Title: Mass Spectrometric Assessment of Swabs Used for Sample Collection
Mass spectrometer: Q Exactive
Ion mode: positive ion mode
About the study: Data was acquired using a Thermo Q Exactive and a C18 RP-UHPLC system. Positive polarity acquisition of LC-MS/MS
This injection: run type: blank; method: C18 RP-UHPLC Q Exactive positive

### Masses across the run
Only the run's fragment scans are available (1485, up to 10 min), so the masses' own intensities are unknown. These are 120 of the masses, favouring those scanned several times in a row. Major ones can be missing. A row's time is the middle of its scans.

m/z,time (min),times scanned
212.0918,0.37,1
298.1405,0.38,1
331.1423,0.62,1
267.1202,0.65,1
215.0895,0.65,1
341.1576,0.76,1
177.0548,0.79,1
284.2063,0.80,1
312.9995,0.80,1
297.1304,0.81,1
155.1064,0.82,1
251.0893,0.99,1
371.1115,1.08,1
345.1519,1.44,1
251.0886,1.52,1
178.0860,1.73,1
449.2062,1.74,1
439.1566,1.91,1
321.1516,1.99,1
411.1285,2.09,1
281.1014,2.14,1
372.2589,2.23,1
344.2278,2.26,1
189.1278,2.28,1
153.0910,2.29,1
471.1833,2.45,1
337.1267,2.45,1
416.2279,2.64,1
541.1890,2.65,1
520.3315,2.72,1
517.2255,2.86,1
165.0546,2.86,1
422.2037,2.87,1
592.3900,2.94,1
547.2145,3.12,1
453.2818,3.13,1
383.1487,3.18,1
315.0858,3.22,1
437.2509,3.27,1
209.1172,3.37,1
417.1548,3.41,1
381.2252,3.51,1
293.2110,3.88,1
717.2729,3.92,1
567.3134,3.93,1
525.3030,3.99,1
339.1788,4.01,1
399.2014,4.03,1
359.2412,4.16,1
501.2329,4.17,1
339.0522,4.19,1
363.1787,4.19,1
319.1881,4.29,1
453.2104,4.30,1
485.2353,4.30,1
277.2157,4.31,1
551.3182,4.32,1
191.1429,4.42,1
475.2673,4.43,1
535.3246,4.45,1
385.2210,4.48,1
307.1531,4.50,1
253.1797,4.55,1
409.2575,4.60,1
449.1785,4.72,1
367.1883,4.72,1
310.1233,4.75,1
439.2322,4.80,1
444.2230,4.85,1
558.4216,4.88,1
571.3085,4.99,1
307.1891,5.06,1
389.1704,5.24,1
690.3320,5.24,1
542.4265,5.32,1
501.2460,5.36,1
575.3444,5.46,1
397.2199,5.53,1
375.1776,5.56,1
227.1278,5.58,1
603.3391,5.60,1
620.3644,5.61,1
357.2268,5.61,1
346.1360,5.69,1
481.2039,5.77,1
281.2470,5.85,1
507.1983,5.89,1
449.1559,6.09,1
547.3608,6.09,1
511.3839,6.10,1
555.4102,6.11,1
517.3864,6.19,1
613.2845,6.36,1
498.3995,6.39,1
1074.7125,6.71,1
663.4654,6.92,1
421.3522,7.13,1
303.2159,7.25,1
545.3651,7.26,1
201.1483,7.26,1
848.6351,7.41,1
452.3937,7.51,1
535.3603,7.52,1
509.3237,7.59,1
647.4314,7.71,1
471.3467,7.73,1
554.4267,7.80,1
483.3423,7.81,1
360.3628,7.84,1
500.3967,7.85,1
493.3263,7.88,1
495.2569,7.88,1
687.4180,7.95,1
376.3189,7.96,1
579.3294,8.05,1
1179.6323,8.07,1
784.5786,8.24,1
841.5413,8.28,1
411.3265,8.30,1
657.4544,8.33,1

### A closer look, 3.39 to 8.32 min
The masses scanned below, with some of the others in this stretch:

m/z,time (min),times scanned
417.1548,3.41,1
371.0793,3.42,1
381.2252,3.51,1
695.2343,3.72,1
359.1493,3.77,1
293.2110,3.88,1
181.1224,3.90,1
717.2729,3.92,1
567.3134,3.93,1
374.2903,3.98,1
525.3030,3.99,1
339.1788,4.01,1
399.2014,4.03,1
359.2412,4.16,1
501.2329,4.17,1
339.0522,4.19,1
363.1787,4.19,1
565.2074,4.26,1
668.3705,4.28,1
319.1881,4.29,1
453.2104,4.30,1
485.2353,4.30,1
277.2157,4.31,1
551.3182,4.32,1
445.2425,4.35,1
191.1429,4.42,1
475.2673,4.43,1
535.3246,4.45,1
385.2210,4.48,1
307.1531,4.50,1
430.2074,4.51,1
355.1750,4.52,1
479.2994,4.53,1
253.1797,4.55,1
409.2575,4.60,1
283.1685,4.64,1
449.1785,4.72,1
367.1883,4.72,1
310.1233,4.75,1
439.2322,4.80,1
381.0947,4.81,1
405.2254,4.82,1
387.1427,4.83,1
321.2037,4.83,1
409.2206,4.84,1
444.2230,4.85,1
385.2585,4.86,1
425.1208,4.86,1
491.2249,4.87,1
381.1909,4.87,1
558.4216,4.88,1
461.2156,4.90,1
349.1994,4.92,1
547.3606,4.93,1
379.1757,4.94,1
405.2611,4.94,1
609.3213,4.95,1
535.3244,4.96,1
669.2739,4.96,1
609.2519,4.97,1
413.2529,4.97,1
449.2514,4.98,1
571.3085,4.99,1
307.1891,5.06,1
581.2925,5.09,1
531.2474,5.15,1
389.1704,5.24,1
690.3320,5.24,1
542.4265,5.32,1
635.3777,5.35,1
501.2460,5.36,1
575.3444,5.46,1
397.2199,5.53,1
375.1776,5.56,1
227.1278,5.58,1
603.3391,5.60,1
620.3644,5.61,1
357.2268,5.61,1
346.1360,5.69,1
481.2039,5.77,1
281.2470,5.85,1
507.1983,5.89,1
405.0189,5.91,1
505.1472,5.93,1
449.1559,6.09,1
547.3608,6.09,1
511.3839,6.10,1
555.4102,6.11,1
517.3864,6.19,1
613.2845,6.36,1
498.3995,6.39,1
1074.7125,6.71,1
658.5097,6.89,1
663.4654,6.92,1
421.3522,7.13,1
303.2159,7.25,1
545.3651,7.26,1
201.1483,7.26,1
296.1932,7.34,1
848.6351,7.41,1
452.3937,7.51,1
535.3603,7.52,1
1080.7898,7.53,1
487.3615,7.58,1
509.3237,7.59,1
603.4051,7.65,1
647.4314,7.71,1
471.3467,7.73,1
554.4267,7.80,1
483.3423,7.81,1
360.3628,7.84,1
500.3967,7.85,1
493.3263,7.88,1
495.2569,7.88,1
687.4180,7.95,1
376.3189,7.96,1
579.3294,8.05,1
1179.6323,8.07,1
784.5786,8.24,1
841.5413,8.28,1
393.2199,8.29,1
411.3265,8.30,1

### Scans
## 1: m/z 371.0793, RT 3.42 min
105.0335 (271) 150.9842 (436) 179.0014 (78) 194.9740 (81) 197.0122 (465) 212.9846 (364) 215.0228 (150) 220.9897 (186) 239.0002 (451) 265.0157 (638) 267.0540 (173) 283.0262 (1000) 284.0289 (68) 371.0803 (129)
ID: Assigned product ions: 283.0262 C12H11O6S+, 265.0157 C12H9O5S+, 239.0002 C10H7O5S+, 212.9846 C8H5O5S+, 197.0122 C5H9O6S+, 105.0335 C7H5O+. Precursor ion composition C16H19O8S+; no structure assigned.

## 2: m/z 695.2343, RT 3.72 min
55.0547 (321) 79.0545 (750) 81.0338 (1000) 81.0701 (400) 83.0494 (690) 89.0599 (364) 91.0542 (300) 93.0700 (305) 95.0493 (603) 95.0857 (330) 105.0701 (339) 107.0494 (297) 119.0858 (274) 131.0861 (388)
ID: Small ions: 95.0493 C6H7O+, 83.0494 C5H7O+, 81.0701 C6H9+, 81.0338 C5H5O+, 79.0545 C6H7+. Tentative formulas, best first: C24H43N2O21+ 0.27; C36H39O14+ 0.26.

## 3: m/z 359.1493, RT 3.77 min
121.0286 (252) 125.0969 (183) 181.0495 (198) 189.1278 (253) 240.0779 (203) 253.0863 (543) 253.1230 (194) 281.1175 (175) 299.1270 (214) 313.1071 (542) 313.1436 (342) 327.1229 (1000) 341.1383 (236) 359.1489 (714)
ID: Assigned ions: 327.1229 C19H19O5+, 313.1436 C19H21O4+, 313.1071 C18H17O5+, 253.0863 C16H13O3+, 189.1278 C13H17O+, 121.0286 C7H5O2+. The ion is C20H23O6+.

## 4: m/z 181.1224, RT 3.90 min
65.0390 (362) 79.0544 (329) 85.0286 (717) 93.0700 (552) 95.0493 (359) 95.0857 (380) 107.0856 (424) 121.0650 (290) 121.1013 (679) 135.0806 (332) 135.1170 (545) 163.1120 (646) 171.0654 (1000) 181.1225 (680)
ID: Mass differences fit H2O to 163.1120, CH2O2 to 135.1170, C2H6O to 135.0806, C2H4O2 to 121.1013. Peaks explained: 163.1120 C11H15O+, 135.1170 C10H15+, 121.1013 C9H13+, 107.0856 C8H11+, 93.0700 C7H9+, 85.0286 C4H5O2+. Ion C11H17O2+, likely [M+H]+ of C11H16O2; structure open.

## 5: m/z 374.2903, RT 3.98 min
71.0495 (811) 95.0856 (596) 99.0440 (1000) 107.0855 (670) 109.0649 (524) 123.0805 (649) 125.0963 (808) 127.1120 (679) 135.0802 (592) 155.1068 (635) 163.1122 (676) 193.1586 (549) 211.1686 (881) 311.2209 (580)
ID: Assigned product ions: 211.1686 C13H23O2+, 99.0440 C5H7O2+, 71.0495 C4H7O+. Formula only (level 4): ion C20H40NO5+; adduct uncertain.

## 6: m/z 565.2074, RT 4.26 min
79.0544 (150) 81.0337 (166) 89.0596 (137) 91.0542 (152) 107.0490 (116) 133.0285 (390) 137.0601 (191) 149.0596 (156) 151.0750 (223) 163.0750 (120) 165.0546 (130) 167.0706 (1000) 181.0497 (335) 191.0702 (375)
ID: Assigned product ions: 191.0702 C11H11O3+, 181.0497 C9H9O4+, 167.0706 C9H11O3+, 151.0750 C9H11O2+, 137.0601 C8H9O2+, 133.0285 C8H5O2+. The ion is C31H33O10+.

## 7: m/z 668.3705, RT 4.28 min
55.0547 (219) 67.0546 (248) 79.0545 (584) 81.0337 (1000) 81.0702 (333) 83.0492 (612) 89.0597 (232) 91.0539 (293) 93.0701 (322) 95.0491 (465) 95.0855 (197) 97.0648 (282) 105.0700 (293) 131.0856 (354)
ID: Small ions: 131.0856 C10H11+, 95.0491 C6H7O+, 83.0492 C5H7O+, 81.0337 C5H5O+, 79.0545 C6H7+. Tentative formulas, best first: C38H55NO7P+ 0.14.

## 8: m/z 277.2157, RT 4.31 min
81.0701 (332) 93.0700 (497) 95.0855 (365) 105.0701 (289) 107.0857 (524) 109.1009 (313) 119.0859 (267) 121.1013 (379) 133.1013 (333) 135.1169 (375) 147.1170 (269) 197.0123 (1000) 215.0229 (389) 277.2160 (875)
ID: Assigned product ions: 121.1013 C9H13+, 107.0857 C8H11+, 93.0700 C7H9+. The ion is C18H29O2+.

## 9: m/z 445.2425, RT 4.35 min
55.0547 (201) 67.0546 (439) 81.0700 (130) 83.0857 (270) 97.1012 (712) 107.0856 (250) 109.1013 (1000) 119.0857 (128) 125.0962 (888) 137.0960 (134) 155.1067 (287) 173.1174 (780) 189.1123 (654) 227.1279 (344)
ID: Fragments: 173.1174 C9H17O3+, 125.0962 C8H13O+, 109.1013 C8H13+. Ion C22H37O9+, likely [M+H]+ of C22H36O9; structure open.

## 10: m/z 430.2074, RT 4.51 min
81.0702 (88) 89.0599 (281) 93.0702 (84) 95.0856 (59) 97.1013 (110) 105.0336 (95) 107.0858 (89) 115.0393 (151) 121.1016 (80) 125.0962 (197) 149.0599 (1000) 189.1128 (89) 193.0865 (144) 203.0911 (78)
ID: Peaks explained: 149.0599 C9H9O2+, 125.0962 C8H13O+, 89.0599 C4H9O2+. Ion C20H32NO9+, likely [M+NH4]+ of C20H28O9; structure open. Class: Benzene and substituted derivatives.
Possible structures for C20H28O9 [M+NH4]+ (probability):
- O=C(CCCC(=O)OCCOCCOC(=O)c1ccccc1)OCCOCCO (in silico) (0.13)
- something else (0.87)

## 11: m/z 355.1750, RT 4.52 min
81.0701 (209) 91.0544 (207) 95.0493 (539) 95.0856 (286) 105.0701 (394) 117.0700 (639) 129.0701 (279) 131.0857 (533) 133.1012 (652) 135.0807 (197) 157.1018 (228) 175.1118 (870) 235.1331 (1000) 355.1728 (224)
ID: Fragment formulas: 235.1331 C14H19O3+, 175.1118 C12H15O+, 133.1012 C10H13+, 131.0857 C10H11+, 117.0700 C9H9+, 95.0493 C6H7O+. Ion C18H27O7+, likely [M+H]+ of C18H26O7; structure open.

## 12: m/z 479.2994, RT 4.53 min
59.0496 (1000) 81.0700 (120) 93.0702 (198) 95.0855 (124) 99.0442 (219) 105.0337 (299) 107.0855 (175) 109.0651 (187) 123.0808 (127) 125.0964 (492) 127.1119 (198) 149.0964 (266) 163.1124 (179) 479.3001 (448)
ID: Assigned ions: 149.0964 C10H13O+, 125.0964 C8H13O+, 105.0337 C7H5O+, 99.0442 C5H7O2+, 93.0702 C7H9+, 59.0496 C3H7O+. The ion is C27H43O7+.

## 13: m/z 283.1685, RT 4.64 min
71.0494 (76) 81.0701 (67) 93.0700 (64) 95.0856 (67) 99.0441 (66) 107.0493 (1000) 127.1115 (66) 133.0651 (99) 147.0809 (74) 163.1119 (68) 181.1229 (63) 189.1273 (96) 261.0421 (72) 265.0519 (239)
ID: Fragment formulas: 189.1273 C13H17O+, 163.1119 C11H15O+, 147.0809 C10H11O+, 133.0651 C9H9O+, 107.0493 C7H7O+, 71.0494 C4H7O+. Best ion formula, uncertain: C19H23O2+.

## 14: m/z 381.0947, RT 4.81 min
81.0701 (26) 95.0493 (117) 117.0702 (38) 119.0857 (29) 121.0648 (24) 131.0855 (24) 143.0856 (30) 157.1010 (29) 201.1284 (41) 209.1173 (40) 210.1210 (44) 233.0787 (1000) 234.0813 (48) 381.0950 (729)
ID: Small ions: 95.0493 C6H7O+. Tentative formulas, best first: C14H22O10P+ 0.32; C19H18NaO7+ 0.11.

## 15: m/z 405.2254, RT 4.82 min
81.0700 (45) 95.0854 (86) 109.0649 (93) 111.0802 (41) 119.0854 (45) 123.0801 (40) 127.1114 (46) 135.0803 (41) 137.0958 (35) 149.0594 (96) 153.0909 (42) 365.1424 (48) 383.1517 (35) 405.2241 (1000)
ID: Small ions: 119.0854 C9H11+, 109.0649 C7H9O+, 95.0854 C7H11+, 81.0700 C6H9+. Tentative formulas, best first: C23H33O6+ 0.23.

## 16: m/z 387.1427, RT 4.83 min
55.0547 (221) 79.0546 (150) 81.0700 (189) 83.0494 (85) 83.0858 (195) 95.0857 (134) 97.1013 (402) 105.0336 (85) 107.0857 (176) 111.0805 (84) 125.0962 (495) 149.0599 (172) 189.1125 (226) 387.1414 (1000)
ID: Tentative formulas, best first: C21H23O7+ 0.81. If C21H23O7+: fragment formulas: 189.1125 C9H17O4+, 125.0962 C8H13O+, 97.1013 C7H13+, 55.0547 C4H7+. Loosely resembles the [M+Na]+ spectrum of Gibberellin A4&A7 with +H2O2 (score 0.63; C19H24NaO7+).

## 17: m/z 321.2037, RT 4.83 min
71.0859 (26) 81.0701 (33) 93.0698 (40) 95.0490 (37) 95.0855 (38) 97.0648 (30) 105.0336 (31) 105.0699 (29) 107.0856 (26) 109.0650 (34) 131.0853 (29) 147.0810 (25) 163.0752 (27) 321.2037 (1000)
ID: Best ion formula, uncertain: C17H30NaO4+. This ion alone may not settle the call.

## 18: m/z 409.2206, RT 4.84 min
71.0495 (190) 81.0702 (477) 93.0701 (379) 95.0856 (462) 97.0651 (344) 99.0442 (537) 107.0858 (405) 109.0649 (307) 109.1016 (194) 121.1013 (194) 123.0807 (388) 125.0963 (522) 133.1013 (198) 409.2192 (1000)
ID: Small ions: 125.0963 C8H13O+, 107.0858 C8H11+, 99.0442 C5H7O2+, 95.0856 C7H11+, 81.0702 C6H9+.

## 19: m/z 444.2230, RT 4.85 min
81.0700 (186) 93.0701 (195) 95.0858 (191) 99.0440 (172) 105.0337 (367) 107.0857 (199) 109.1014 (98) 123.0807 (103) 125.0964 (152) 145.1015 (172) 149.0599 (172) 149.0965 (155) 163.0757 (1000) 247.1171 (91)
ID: Ion C21H34NO9+, likely [M+NH4]+ of C21H30O9; structure open. A better scan would help confirm this.

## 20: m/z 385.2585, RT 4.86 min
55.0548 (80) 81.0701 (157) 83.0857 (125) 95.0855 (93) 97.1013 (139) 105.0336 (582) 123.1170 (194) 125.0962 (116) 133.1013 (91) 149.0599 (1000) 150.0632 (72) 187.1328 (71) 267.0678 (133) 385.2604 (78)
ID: Best ion formula, uncertain: C21H37O6+. This ion alone may not settle the call.

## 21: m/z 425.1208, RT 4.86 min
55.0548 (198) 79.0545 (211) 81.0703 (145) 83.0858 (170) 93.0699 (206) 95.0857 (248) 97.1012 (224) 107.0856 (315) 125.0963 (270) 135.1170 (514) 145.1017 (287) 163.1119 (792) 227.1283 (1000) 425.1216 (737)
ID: Tentative formulas, best first: C16H26O11P+ 0.51; C23H21O8+ 0.16; C21H22NaO8+ 0.13. If C16H26O11P+: peaks explained: 227.1283 C12H19O4+, 163.1119 C11H15O+, 145.1017 C11H13+, 135.1170 C10H15+, 125.0963 C8H13O+, 107.0856 C8H11+.

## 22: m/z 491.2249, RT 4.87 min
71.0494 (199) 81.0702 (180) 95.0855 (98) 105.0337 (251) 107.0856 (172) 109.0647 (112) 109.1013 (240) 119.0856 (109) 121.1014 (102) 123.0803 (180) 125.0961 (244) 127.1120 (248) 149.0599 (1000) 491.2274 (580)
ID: Small ions: 127.1120 C8H15O+, 125.0961 C8H13O+, 109.1013 C8H13+, 81.0702 C6H9+, 71.0494 C4H7O+. Tentative formulas, best first: C26H35O9+ 0.20.

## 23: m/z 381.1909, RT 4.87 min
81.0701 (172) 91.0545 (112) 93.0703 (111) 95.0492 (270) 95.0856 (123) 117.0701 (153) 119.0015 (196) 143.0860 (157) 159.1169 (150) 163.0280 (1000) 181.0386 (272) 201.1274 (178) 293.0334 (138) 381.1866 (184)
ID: Mass differences fit C6H12O6 to 201.1274. Fragments: 201.1274 C14H17O+, 159.1169 C12H15+, 143.0860 C11H11+, 117.0701 C9H9+, 95.0492 C6H7O+, 81.0701 C6H9+. Ion C20H29O7+, likely [M+H]+ of C20H28O7; structure open.

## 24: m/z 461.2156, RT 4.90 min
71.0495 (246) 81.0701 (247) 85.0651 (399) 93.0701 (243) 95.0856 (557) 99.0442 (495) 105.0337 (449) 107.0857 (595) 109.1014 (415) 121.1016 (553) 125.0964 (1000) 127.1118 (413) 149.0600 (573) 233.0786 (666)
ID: Small ions: 125.0964 C8H13O+, 121.1016 C9H13+, 107.0857 C8H11+, 99.0442 C5H7O2+, 95.0856 C7H11+.

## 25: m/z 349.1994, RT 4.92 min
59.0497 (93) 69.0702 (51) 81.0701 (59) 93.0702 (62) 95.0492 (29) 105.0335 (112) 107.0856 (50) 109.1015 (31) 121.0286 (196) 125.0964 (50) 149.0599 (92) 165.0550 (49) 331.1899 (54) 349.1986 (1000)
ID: Mass differences fit H2O to 331.1899. Tentative formulas, best first: C20H29O5+ 0.87. If C20H29O5+: peaks explained: 121.0286 C7H5O2+, 105.0335 C7H5O+, 59.0497 C3H7O+. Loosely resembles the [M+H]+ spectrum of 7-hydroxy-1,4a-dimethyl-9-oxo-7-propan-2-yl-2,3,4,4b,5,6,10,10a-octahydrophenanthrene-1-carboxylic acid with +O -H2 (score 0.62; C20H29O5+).

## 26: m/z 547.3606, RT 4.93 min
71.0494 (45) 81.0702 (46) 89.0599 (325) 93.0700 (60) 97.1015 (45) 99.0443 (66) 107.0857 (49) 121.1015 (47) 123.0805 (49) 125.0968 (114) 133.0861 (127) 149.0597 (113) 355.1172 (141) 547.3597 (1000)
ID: Small ions: 133.0861 C6H13O3+, 125.0968 C8H13O+, 99.0443 C5H7O2+, 93.0700 C7H9+, 89.0599 C4H9O2+. Commonly read as 133.0861 (polyethylene glycol unit), 89.0599 (polyethylene glycol unit), though other structures fit.

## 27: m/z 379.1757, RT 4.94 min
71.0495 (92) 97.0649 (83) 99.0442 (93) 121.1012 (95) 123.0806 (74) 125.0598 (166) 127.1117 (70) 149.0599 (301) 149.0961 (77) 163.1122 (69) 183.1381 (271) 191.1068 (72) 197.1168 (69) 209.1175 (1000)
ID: Small ions: 125.0598 C7H9O2+, 121.1012 C9H13+, 99.0442 C5H7O2+, 97.0649 C6H9O+, 71.0495 C4H7O+. Tentative formulas, best first: C21H23N4O3+ 0.45; C20H27O7+ 0.33.

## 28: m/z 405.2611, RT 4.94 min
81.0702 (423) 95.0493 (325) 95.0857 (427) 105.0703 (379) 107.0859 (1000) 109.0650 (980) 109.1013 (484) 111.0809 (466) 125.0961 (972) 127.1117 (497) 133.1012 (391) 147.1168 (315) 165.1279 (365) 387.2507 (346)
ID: Mass differences fit H2O to 387.2507. Small ions: 127.1117 C8H15O+, 125.0961 C8H13O+, 109.1013 C8H13+, 109.0650 C7H9O+, 107.0859 C8H11+. Tentative formulas, best first: C22H38NaO5+ 0.30.

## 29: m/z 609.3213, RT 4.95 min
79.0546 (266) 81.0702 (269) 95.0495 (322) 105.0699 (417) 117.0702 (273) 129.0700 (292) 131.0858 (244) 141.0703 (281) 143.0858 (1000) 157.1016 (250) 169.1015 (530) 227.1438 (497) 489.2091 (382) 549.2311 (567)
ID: Small ions: 169.1015 C13H13+, 143.0858 C11H11+, 129.0700 C10H9+, 105.0699 C8H9+, 95.0495 C6H7O+.

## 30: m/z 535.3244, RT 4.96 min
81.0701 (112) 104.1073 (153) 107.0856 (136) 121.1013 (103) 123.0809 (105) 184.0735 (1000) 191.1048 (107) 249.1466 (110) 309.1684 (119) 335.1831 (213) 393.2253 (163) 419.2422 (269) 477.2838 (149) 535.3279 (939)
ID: Small ions: 123.0809 C8H11O+, 121.1013 C9H13+, 107.0856 C8H11+, 104.1073 C5H14NO+, 81.0701 C6H9+. Commonly read as 104.1073 (choline), though other structures fit.

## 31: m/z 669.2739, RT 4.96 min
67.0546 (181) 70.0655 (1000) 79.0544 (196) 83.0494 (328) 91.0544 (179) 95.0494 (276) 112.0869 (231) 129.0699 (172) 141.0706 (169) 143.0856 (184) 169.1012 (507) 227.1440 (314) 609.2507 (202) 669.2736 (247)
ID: Small ions: 169.1012 C13H13+, 112.0869 C5H10N3+, 95.0494 C6H7O+, 83.0494 C5H7O+, 70.0655 C4H8N+. Commonly read as 70.0655 (proline immonium), though other structures fit.

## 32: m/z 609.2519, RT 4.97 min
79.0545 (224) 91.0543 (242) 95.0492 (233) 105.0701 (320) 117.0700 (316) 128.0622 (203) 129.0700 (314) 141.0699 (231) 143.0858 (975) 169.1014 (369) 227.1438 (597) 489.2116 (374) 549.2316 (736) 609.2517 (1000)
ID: Mass differences fit C2H4O2 to 549.2316. Fragments: 227.1438 C16H19O+, 169.1014 C13H13+, 143.0858 C11H11+, 105.0701 C8H9+. Ion C28H42NaO13+, likely [M+Na]+ of C28H42O13; structure open.

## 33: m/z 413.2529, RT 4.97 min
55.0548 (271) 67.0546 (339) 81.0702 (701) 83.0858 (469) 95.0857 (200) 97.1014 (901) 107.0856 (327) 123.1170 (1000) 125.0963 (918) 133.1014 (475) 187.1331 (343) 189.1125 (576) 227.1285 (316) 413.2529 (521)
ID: Fragments: 125.0963 C8H13O+, 123.1170 C9H15+. Best ion formula, uncertain: C22H37O7+.

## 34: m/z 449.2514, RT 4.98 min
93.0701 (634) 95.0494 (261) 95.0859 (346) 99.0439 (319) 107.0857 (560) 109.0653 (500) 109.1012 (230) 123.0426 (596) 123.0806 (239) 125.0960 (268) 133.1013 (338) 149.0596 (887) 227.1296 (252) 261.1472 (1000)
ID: Small ions: 133.1013 C10H13+, 109.0653 C7H9O+, 107.0857 C8H11+, 95.0859 C7H11+, 93.0701 C7H9+.

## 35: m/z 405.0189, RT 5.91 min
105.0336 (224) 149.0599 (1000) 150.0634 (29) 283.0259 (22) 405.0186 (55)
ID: Tentative formulas, best first: C17H13N2O6S2+ 0.11.

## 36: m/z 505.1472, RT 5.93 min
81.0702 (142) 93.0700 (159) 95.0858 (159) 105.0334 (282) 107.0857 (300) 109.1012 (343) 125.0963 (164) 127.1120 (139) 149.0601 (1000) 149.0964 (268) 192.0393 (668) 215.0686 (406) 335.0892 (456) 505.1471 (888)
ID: Small ions: 149.0964 C10H13O+, 125.0963 C8H13O+, 109.1012 C8H13+, 107.0857 C8H11+, 95.0858 C7H11+. Tentative formulas, best first: C26H26NaO9+ 0.17; C26H24F3O7+ 0.11.

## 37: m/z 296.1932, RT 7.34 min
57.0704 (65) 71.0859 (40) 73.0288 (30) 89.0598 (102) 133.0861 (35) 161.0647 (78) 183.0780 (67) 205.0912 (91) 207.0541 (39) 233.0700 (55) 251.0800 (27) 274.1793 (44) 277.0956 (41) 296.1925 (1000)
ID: Small ions: 133.0861 C6H13O3+, 89.0598 C4H9O2+, 73.0288 C3H5O2+, 71.0859 C5H11+, 57.0704 C4H9+. Commonly read as 133.0861 (polyethylene glycol unit), 89.0598 (polyethylene glycol unit), though other structures fit.

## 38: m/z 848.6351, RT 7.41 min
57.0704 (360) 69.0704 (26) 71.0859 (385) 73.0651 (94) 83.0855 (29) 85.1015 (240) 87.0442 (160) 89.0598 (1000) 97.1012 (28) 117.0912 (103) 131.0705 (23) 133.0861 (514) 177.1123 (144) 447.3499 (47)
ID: Small ions: 133.0861 C6H13O3+, 89.0598 C4H9O2+, 85.1015 C6H13+, 71.0859 C5H11+, 57.0704 C4H9+. Commonly read as 133.0861 (polyethylene glycol unit), 89.0598 (polyethylene glycol unit), though other structures fit.

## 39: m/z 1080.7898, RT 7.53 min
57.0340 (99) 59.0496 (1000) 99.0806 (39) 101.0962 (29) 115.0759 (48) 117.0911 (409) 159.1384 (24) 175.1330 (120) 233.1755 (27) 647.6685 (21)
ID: Assigned product ions: 175.1330 C9H19O3+, 117.0911 C6H13O2+, 59.0496 C3H7O+, 57.0340 C3H5O+. Tentatively CC(O)COC(C)COC(C)COC(C)COC(C)COC(C)COC(C)COC(C)COC(C)COC(C)COC(C)COC(C)COC(C)COC(C)COC(C)COC(C)COC(C)COC(C)CO (C54H110O19, [M+NH4]+). Class: Organooxygen compounds.
Possible structures for C54H110O19 [M+NH4]+ (probability):
- CC(O)COC(C)COC(C)COC(C)COC(C)COC(C)COC(C)COC(C)COC(C)COC(C)COC(C)COC(C)COC(C)COC(C)COC(C)COC(C)COC(C)COC(C)CO (0.56)
- something else (0.44)

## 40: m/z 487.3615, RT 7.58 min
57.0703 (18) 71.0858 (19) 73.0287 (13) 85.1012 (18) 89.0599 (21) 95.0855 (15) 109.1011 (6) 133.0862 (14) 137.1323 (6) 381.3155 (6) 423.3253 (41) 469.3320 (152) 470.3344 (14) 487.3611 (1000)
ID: Small ions: 95.0855 C7H11+, 89.0599 C4H9O2+, 85.1012 C6H13+, 71.0858 C5H11+, 57.0703 C4H9+. Tentative formulas, best first: C28H47N4O3+ 0.40.

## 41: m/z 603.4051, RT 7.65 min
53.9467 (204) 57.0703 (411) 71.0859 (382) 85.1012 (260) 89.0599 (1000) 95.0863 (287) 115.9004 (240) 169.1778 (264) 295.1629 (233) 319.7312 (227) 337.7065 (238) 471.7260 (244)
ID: Small ions: 95.0863 C7H11+, 89.0599 C4H9O2+, 85.1012 C6H13+, 71.0859 C5H11+, 57.0703 C4H9+. Commonly read as 89.0599 (polyethylene glycol unit), though other structures fit. Tentative formulas, best first: C39H55O5+ 0.26.

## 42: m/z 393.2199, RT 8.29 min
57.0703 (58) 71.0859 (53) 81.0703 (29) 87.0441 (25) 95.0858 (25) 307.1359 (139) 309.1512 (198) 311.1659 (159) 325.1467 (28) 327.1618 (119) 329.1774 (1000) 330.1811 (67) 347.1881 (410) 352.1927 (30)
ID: Small ions: 71.0859 C5H11+, 57.0703 C4H9+.

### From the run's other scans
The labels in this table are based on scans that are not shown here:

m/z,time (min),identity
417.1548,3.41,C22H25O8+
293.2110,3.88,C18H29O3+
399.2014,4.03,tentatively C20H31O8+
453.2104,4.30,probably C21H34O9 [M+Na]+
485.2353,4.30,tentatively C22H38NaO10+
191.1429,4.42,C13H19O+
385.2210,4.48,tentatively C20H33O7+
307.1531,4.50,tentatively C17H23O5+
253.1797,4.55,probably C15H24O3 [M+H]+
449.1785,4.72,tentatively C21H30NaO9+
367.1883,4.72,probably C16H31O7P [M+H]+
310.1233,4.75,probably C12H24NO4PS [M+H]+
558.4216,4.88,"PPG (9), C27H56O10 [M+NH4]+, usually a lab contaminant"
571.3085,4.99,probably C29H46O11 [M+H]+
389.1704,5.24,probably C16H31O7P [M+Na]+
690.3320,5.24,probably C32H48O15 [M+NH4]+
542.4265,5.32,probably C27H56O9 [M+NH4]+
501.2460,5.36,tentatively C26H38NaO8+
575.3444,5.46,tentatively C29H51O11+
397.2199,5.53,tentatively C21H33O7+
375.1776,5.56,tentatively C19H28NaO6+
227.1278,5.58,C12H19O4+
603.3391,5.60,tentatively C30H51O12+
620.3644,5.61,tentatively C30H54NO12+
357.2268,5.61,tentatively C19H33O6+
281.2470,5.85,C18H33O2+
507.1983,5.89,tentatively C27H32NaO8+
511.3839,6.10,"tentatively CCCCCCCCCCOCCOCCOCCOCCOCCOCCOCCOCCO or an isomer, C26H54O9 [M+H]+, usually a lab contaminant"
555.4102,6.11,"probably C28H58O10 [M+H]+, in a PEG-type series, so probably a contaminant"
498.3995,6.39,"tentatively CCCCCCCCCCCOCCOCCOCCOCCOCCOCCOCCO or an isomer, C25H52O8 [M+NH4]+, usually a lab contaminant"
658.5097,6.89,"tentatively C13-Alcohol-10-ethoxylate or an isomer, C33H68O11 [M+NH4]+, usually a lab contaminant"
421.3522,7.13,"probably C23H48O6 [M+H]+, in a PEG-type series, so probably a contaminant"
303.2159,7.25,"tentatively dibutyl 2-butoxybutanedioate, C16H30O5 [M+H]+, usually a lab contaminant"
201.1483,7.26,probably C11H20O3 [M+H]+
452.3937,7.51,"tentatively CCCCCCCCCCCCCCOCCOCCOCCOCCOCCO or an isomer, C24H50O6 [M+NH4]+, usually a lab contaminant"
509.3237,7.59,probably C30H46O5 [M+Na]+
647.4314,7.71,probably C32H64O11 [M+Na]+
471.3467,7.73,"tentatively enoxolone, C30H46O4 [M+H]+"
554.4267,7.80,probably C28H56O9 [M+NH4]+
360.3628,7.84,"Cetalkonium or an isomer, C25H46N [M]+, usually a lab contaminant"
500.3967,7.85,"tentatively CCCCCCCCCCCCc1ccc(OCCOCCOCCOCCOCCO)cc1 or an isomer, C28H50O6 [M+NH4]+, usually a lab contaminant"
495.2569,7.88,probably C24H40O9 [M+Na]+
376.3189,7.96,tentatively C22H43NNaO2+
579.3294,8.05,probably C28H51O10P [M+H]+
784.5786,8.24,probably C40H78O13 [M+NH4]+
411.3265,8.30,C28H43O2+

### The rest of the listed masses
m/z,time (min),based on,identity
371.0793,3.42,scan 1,C16H19O8S+
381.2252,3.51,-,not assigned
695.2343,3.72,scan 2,not assigned
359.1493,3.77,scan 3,C20H23O6+
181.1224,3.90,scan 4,probably C11H16O2 [M+H]+
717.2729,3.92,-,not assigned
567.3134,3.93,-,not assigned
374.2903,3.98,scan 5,C20H40NO5+
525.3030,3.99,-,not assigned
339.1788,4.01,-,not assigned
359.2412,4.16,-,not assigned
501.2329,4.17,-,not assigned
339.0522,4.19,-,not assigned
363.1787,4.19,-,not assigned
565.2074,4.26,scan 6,C31H33O10+
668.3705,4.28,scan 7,not assigned
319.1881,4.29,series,"probably a PEG-type polymer or detergent, one of a series with steps of C2H4O"
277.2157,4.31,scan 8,C18H29O2+
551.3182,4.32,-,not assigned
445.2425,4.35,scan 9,probably C22H36O9 [M+H]+
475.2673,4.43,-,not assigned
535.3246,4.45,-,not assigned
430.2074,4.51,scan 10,probably C20H28O9 [M+NH4]+
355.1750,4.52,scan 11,probably C18H26O7 [M+H]+
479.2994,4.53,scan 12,C27H43O7+
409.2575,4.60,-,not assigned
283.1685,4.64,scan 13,tentatively C19H23O2+
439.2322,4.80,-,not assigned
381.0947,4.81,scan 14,not assigned
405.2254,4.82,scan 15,not assigned
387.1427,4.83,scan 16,not assigned
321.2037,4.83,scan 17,tentatively C17H30NaO4+
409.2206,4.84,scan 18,not assigned
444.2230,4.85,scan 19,probably C21H30O9 [M+NH4]+
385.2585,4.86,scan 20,tentatively C21H37O6+
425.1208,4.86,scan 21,not assigned
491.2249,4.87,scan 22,not assigned
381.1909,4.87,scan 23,probably C20H28O7 [M+H]+
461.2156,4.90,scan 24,not assigned
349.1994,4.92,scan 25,not assigned
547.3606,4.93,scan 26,not assigned
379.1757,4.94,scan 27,not assigned
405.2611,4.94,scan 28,not assigned
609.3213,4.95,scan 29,not assigned
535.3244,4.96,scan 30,not assigned
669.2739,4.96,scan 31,not assigned
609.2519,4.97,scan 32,probably C28H42O13 [M+Na]+
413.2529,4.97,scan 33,tentatively C22H37O7+
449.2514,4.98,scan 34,not assigned
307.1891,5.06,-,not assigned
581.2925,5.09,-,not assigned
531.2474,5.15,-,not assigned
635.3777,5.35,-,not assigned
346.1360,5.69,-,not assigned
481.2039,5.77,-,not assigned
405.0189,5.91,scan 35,not assigned
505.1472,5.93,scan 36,not assigned
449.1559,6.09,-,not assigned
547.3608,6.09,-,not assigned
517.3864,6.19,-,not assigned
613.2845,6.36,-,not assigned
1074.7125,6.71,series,"probably a PEG-type polymer or detergent, one of a series with steps of C2H4O"
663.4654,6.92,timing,"probably [M+Na]+ of the molecule that gives 658.5097 (tentatively C13-Alcohol-10-ethoxylate or an isomer), usually a lab contaminant"
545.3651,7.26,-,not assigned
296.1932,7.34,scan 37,not assigned
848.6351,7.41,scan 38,not assigned
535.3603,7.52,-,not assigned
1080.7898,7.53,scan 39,"tentatively CC(O)COC(C)COC(C)COC(C)COC(C)COC(C)COC(C)COC(C)COC(C)COC(C)COC(C)COC(C)COC(C)COC(C)COC(C)COC(C)COC(C)COC(C)CO, C54H110O19 [M+NH4]+, usually a lab contaminant"
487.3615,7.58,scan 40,not assigned
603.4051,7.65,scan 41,not assigned
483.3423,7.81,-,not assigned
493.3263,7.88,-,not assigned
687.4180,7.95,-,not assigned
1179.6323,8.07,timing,probably [2M+Na]+ of the molecule that gives 579.3294 (C28H51O10P)
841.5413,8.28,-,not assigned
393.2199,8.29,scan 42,not assigned

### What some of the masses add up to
- At 6.89 min, 2 masses probably come from one molecule, tentatively C13-Alcohol-10-ethoxylate or an isomer (C33H68O11), usually a lab contaminant: 658.5097 [M+NH4]+ and 663.4654 [M+Na]+.
- At 8.05 min, 2 masses probably come from one molecule, C28H51O10P: 579.3294 [M+H]+ and 1179.6323 [2M+Na]+.